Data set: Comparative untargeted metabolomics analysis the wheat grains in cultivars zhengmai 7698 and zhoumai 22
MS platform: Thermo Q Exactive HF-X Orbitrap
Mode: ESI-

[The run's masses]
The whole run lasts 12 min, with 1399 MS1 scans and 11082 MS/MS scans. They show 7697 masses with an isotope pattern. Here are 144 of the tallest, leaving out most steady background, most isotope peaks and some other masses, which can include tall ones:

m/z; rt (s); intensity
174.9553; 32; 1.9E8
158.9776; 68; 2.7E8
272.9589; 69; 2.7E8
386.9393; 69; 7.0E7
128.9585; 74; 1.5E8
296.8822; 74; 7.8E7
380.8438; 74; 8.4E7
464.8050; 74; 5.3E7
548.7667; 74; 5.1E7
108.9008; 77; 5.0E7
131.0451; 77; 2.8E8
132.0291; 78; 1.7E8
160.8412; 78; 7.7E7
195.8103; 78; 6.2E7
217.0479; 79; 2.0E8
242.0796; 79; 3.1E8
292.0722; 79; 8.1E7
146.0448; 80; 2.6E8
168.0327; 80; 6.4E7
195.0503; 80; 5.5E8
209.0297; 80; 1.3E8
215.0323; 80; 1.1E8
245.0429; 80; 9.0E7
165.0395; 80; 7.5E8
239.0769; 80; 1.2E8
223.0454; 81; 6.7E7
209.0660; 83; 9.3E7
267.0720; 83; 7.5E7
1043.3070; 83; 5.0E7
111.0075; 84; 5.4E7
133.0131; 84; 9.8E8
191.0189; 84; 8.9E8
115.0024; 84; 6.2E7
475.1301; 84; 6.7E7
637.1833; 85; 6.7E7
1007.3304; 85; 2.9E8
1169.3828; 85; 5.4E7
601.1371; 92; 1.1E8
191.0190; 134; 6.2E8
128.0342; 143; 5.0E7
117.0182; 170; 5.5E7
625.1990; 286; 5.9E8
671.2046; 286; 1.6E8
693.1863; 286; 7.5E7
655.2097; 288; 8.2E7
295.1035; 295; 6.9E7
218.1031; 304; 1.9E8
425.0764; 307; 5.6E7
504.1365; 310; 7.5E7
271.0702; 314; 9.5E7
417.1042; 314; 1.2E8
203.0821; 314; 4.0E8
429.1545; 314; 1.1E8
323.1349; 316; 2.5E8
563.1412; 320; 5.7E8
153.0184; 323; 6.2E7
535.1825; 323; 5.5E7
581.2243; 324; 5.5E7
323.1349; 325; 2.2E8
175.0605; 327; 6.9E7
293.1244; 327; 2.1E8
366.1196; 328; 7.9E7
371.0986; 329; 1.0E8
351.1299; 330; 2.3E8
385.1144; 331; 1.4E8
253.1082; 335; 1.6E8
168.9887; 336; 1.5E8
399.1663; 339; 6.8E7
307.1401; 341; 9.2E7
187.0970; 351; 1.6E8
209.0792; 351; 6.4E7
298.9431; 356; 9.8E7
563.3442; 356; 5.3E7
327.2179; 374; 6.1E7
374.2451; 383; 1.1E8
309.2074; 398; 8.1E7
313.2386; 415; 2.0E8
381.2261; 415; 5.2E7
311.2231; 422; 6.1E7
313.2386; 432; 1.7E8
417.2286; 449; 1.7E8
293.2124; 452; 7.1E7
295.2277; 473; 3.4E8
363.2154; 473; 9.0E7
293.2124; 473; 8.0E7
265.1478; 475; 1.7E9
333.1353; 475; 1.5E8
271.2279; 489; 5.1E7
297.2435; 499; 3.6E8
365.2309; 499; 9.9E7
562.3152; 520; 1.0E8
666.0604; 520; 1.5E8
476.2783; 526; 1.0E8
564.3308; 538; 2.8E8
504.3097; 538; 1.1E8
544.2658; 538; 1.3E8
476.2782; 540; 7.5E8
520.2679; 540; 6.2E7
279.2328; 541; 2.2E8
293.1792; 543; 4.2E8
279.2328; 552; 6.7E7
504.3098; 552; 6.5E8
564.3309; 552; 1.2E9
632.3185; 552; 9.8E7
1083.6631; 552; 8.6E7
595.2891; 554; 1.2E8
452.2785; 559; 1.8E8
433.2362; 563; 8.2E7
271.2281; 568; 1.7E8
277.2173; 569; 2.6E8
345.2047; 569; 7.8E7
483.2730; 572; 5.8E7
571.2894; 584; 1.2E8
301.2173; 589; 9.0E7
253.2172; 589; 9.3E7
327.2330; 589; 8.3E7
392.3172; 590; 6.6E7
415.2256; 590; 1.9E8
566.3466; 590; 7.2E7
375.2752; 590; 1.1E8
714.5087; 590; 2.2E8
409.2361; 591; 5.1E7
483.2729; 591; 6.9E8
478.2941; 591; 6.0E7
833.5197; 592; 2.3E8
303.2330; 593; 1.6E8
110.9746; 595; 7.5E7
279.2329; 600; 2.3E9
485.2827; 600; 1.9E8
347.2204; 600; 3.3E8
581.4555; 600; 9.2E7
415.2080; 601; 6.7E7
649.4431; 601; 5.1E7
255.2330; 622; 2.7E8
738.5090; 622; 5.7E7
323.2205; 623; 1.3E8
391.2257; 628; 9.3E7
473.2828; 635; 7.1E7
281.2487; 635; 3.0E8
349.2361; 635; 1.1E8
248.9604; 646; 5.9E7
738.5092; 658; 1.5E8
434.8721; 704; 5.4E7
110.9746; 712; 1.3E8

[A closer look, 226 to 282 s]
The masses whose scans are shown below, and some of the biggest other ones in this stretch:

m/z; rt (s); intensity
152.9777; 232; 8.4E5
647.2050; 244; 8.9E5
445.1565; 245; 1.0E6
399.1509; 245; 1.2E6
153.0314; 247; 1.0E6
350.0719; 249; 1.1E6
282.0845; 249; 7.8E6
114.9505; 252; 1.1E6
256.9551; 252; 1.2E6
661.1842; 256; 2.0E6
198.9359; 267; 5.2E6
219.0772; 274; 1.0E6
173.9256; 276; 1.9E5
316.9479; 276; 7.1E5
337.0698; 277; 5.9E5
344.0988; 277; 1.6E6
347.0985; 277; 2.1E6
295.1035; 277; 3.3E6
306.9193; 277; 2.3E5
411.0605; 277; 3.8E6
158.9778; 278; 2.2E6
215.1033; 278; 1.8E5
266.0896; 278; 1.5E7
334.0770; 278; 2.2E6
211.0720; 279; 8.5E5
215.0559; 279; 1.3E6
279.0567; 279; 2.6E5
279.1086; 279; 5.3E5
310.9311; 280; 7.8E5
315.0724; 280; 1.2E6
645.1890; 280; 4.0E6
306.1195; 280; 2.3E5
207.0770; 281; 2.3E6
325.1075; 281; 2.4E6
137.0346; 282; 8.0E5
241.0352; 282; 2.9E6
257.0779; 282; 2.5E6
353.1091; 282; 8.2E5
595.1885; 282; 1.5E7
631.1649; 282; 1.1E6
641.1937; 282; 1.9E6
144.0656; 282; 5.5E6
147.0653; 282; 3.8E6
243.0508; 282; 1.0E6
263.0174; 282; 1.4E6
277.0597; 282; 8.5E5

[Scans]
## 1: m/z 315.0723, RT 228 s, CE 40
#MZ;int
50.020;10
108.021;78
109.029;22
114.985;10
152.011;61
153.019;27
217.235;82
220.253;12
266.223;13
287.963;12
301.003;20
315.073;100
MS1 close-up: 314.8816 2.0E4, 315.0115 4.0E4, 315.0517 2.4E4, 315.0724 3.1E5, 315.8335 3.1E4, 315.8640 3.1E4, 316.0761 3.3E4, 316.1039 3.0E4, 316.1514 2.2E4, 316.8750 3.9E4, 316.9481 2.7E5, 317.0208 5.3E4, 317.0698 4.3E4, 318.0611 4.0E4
Mass differences fit C6H10O5 to 153.019.

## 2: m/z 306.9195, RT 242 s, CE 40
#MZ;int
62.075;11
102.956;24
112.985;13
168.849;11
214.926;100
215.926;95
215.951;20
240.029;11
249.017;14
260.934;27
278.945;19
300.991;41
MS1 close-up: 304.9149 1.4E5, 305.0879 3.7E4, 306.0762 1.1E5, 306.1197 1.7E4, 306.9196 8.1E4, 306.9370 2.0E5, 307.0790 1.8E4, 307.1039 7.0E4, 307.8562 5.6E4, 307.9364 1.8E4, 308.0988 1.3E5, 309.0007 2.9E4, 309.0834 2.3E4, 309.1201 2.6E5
Likely inorganic or metal-containing ion. The spectrum may be mixed.

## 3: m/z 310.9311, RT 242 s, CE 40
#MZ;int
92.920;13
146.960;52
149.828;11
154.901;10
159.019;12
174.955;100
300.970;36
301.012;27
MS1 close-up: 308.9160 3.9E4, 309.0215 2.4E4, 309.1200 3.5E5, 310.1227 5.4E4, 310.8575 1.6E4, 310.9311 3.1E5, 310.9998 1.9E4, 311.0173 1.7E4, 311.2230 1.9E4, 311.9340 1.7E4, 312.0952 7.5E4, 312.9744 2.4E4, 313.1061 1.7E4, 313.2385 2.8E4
Likely inorganic or metal-containing ion.

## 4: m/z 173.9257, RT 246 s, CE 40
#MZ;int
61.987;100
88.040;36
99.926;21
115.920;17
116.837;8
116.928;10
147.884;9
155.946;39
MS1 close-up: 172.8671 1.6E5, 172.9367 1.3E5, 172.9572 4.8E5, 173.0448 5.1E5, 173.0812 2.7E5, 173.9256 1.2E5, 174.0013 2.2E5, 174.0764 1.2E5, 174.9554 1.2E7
Likely inorganic or metal-containing ion. The spectrum may be mixed.

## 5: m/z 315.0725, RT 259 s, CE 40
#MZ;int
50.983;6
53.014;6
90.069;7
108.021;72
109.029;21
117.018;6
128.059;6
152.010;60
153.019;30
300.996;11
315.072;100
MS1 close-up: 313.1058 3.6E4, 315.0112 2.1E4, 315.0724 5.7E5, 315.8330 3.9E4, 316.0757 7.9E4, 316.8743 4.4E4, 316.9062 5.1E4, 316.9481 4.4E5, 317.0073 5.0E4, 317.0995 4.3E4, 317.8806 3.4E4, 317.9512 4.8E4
Likely formula C13H16O9 ([M-H]-, ion C13H15O9-). Likely class: Organooxygen compounds.
Candidates for C13H16O9 [M-H]-, with the chance of each:
gentisic acid 5-O-beta-glucoside, O=C(O)c1cc(OC2OC(CO)C(O)C(O)C2O)ccc1O 15%
Protocatechuic acid 4-O-beta-glucoside, O=C(O)c1ccc(OC2OC(CO)C(O)C(O)C2O)c(O)c1 4%
2,3-dihydroxybenzoic acid 3-O-glucoside, O=C(O)c1cccc(OC2OC(CO)C(O)C(O)C2O)c1O 3%
2,5-dihydroxybenzoic acid 2-O-glucoside, O=C(O)c1cc(O)ccc1OC1OC(CO)C(O)C(O)C1O 3%
other 75%
Assigned peaks:
108.021: C6H4O2-•
109.029: C6H5O2-
117.018: C4H5O4-
152.010: C7H4O4-•
153.019: C7H5O4-
315.072: C13H15O9- (precursor)

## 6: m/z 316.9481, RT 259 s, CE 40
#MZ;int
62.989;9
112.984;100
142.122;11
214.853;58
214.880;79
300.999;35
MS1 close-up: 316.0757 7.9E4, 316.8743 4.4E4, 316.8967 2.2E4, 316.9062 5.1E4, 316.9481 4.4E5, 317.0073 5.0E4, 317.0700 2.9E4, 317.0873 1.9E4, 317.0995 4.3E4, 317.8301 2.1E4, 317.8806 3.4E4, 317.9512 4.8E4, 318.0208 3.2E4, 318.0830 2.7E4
Likely inorganic or metal-containing ion.

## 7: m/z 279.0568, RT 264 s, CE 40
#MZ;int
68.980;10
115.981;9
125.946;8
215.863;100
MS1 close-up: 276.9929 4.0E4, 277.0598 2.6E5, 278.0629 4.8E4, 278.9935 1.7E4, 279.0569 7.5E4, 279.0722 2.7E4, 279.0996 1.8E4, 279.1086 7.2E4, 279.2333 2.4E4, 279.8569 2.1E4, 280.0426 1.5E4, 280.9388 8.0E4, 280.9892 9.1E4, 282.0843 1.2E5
Likely inorganic or metal-containing ion. The spectrum may be mixed.

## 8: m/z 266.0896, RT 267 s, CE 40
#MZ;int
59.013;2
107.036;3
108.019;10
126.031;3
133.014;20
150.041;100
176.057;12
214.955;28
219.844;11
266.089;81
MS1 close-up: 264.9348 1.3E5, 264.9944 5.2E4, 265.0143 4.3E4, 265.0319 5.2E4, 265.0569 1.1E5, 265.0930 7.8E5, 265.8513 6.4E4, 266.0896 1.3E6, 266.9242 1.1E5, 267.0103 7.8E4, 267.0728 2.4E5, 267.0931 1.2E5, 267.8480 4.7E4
Level 2: 2'-Deoxyguanosine | C10H13N5O4 | [M-H]- | N=c1nc(O)c2ncn(C3CC(O)C(CO)O3)c2[nH]1.
Assigned peaks:
59.013: C2H3O2-
107.036: C4H3N4-
108.019: C4H2N3O-
150.041: C5H4N5O- (piece *n1cnc2c(O)nc(=N)[nH]c21)
176.057: C7H6N5O- loss of C3H6O3
266.089: C10H12N5O4- (precursor)

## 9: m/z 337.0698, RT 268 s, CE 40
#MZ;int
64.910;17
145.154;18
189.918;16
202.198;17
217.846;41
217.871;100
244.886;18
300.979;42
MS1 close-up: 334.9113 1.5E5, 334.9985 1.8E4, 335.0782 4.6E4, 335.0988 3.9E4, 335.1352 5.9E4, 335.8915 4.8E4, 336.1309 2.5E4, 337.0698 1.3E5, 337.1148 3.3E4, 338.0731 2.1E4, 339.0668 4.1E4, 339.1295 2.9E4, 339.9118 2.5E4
Likely inorganic or metal-containing ion.

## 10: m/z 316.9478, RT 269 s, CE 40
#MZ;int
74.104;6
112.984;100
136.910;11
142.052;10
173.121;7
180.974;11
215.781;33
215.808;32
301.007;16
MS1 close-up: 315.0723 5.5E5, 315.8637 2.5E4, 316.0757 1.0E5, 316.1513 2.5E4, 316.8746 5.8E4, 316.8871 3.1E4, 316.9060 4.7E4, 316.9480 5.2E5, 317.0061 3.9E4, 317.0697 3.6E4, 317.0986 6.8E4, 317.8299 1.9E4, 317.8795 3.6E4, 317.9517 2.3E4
Likely inorganic or metal-containing ion.

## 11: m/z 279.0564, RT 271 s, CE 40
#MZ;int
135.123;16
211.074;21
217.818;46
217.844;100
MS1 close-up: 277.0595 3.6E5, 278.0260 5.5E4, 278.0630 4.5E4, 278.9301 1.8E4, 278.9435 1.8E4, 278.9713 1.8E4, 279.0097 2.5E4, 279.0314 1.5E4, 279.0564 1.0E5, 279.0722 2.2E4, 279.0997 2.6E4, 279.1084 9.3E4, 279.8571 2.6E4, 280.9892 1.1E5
Likely inorganic or metal-containing ion. The spectrum may be mixed.

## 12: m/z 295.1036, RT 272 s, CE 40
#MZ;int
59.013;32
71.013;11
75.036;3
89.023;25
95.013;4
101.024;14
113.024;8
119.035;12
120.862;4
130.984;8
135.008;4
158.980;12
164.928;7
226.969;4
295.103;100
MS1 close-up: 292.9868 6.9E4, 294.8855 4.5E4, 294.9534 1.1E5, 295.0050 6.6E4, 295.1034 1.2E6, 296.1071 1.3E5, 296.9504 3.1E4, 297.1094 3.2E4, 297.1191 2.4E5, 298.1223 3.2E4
The ion is C11H19O9-.
Assigned peaks:
59.013: C2H3O2-
71.013: C3H3O2-
89.023: C3H5O3-
95.013: C5H3O2-
101.024: C4H5O3-
113.024: C5H5O3-
119.035: C4H7O4-
295.103: C11H19O9- (precursor)

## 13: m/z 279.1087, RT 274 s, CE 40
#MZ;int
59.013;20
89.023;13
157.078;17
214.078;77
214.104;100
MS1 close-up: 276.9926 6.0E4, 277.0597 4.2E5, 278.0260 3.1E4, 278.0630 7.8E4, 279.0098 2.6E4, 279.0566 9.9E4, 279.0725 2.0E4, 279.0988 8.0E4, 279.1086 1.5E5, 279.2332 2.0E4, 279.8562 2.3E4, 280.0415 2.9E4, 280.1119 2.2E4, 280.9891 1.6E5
Tentative composition C11H19O8-. A better scan would help confirm this. The spectrum may be mixed.

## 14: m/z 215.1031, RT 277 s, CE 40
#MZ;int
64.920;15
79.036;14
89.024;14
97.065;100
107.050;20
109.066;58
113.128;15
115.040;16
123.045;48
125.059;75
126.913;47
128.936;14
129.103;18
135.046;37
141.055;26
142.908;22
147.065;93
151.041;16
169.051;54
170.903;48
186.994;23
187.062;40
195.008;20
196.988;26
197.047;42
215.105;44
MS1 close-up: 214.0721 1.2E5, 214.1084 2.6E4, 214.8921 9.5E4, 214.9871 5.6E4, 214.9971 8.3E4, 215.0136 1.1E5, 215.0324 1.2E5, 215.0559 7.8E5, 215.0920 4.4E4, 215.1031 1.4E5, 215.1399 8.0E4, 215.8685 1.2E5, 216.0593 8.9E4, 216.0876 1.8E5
No confident match or formula. The spectrum may be mixed.

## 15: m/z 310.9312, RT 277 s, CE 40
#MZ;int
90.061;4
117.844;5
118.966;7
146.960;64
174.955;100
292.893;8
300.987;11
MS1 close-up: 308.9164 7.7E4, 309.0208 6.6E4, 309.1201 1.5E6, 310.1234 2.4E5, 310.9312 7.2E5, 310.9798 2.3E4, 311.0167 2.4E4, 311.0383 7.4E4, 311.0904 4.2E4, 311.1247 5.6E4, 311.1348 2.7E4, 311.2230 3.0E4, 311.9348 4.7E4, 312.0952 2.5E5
Likely inorganic or metal-containing ion.

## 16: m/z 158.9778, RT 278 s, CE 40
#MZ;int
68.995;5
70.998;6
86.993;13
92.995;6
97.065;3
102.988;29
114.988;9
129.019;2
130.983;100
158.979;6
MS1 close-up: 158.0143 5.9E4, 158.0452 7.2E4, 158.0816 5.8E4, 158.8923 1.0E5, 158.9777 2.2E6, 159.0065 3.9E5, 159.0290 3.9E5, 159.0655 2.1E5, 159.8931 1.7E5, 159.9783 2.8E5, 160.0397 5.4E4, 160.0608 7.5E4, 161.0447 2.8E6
Probably not a sample metabolite as such: magnesium adduct ion, MgC3H3O6-.

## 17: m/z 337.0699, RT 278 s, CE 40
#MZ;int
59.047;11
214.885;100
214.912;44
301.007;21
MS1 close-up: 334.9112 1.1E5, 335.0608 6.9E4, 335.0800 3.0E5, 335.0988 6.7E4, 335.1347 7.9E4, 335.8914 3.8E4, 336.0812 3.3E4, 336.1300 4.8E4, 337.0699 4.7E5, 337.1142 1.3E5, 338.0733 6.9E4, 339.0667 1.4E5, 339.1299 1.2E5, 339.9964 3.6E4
Likely inorganic or metal-containing ion.

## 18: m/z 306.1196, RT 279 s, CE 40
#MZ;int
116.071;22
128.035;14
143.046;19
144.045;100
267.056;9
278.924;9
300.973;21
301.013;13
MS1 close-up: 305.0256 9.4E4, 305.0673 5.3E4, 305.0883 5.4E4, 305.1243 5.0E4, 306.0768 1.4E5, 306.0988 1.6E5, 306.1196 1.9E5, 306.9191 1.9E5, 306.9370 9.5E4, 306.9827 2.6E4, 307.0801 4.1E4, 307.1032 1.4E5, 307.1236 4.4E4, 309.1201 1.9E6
Formula candidates: C12H20NO8- 0.86. If right, neutral C12H21NO8, [M-H]-. Assuming C12H20NO8-: assigned product ions: 144.045 C9H6NO-, 128.035 C5H6NO3-, 116.071 C5H10NO2-. The spectrum may be mixed.

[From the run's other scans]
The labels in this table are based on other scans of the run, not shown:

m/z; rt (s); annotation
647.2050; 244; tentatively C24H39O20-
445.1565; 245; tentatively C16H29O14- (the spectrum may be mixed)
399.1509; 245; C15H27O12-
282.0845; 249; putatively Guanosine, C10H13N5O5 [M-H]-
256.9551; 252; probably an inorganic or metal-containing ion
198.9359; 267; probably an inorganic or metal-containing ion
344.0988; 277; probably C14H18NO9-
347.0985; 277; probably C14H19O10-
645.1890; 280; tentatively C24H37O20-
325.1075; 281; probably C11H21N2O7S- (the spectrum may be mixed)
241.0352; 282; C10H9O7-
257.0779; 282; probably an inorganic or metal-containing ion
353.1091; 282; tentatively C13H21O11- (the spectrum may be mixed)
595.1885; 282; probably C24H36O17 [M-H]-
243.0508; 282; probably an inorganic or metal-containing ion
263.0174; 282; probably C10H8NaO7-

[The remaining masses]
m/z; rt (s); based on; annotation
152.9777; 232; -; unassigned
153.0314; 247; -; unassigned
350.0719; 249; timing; probably [M-H+HCOONa]- of the molecule that gives 282.0845 (putatively Guanosine)
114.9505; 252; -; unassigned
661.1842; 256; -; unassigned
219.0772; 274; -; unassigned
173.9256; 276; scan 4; probably an inorganic or metal-containing ion
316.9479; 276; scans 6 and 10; probably an inorganic or metal-containing ion
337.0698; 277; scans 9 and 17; probably an inorganic or metal-containing ion
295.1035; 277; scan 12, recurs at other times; C11H19O9- (perhaps background, or a peak's tail)
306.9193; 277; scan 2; probably an inorganic or metal-containing ion
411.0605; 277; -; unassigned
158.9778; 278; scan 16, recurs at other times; probably a magnesium adduct ion (perhaps background, or a peak's tail)
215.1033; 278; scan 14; unassigned
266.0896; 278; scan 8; putatively 2'-Deoxyguanosine, C10H13N5O4 [M-H]-
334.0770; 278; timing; probably [M-H+HCOONa]- of the molecule that gives 266.0896 (putatively 2'-Deoxyguanosine)
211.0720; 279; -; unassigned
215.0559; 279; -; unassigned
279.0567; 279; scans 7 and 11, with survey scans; probably an isotope peak of 277.0597
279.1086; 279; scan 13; tentatively C11H19O8- (the spectrum may be mixed)
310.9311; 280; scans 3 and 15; probably an inorganic or metal-containing ion
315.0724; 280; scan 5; probably C13H16O9 [M-H]-
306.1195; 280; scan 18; unassigned
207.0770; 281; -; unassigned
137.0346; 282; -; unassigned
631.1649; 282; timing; probably [M+Cl]- of the molecule that gives 595.1885 (C24H36O17)
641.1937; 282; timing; probably [M+HCOO]- of the molecule that gives 595.1885 (C24H36O17)
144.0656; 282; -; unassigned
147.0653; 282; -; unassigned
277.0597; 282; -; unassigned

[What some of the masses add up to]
- At 249 s, 2 masses probably come from one molecule, putatively Guanosine (C10H13N5O5): 282.0845 [M-H]- and 350.0719 [M-H+HCOONa]-.
- At 278 s, 2 masses probably come from one molecule, putatively 2'-Deoxyguanosine (C10H13N5O4): 266.0896 [M-H]- and 334.0770 [M-H+HCOONa]-.
- At 282 s, 3 masses probably come from one molecule, C24H36O17: 595.1885 [M-H]-, 641.1937 [M+HCOO]- and 631.1649 [M+Cl]-.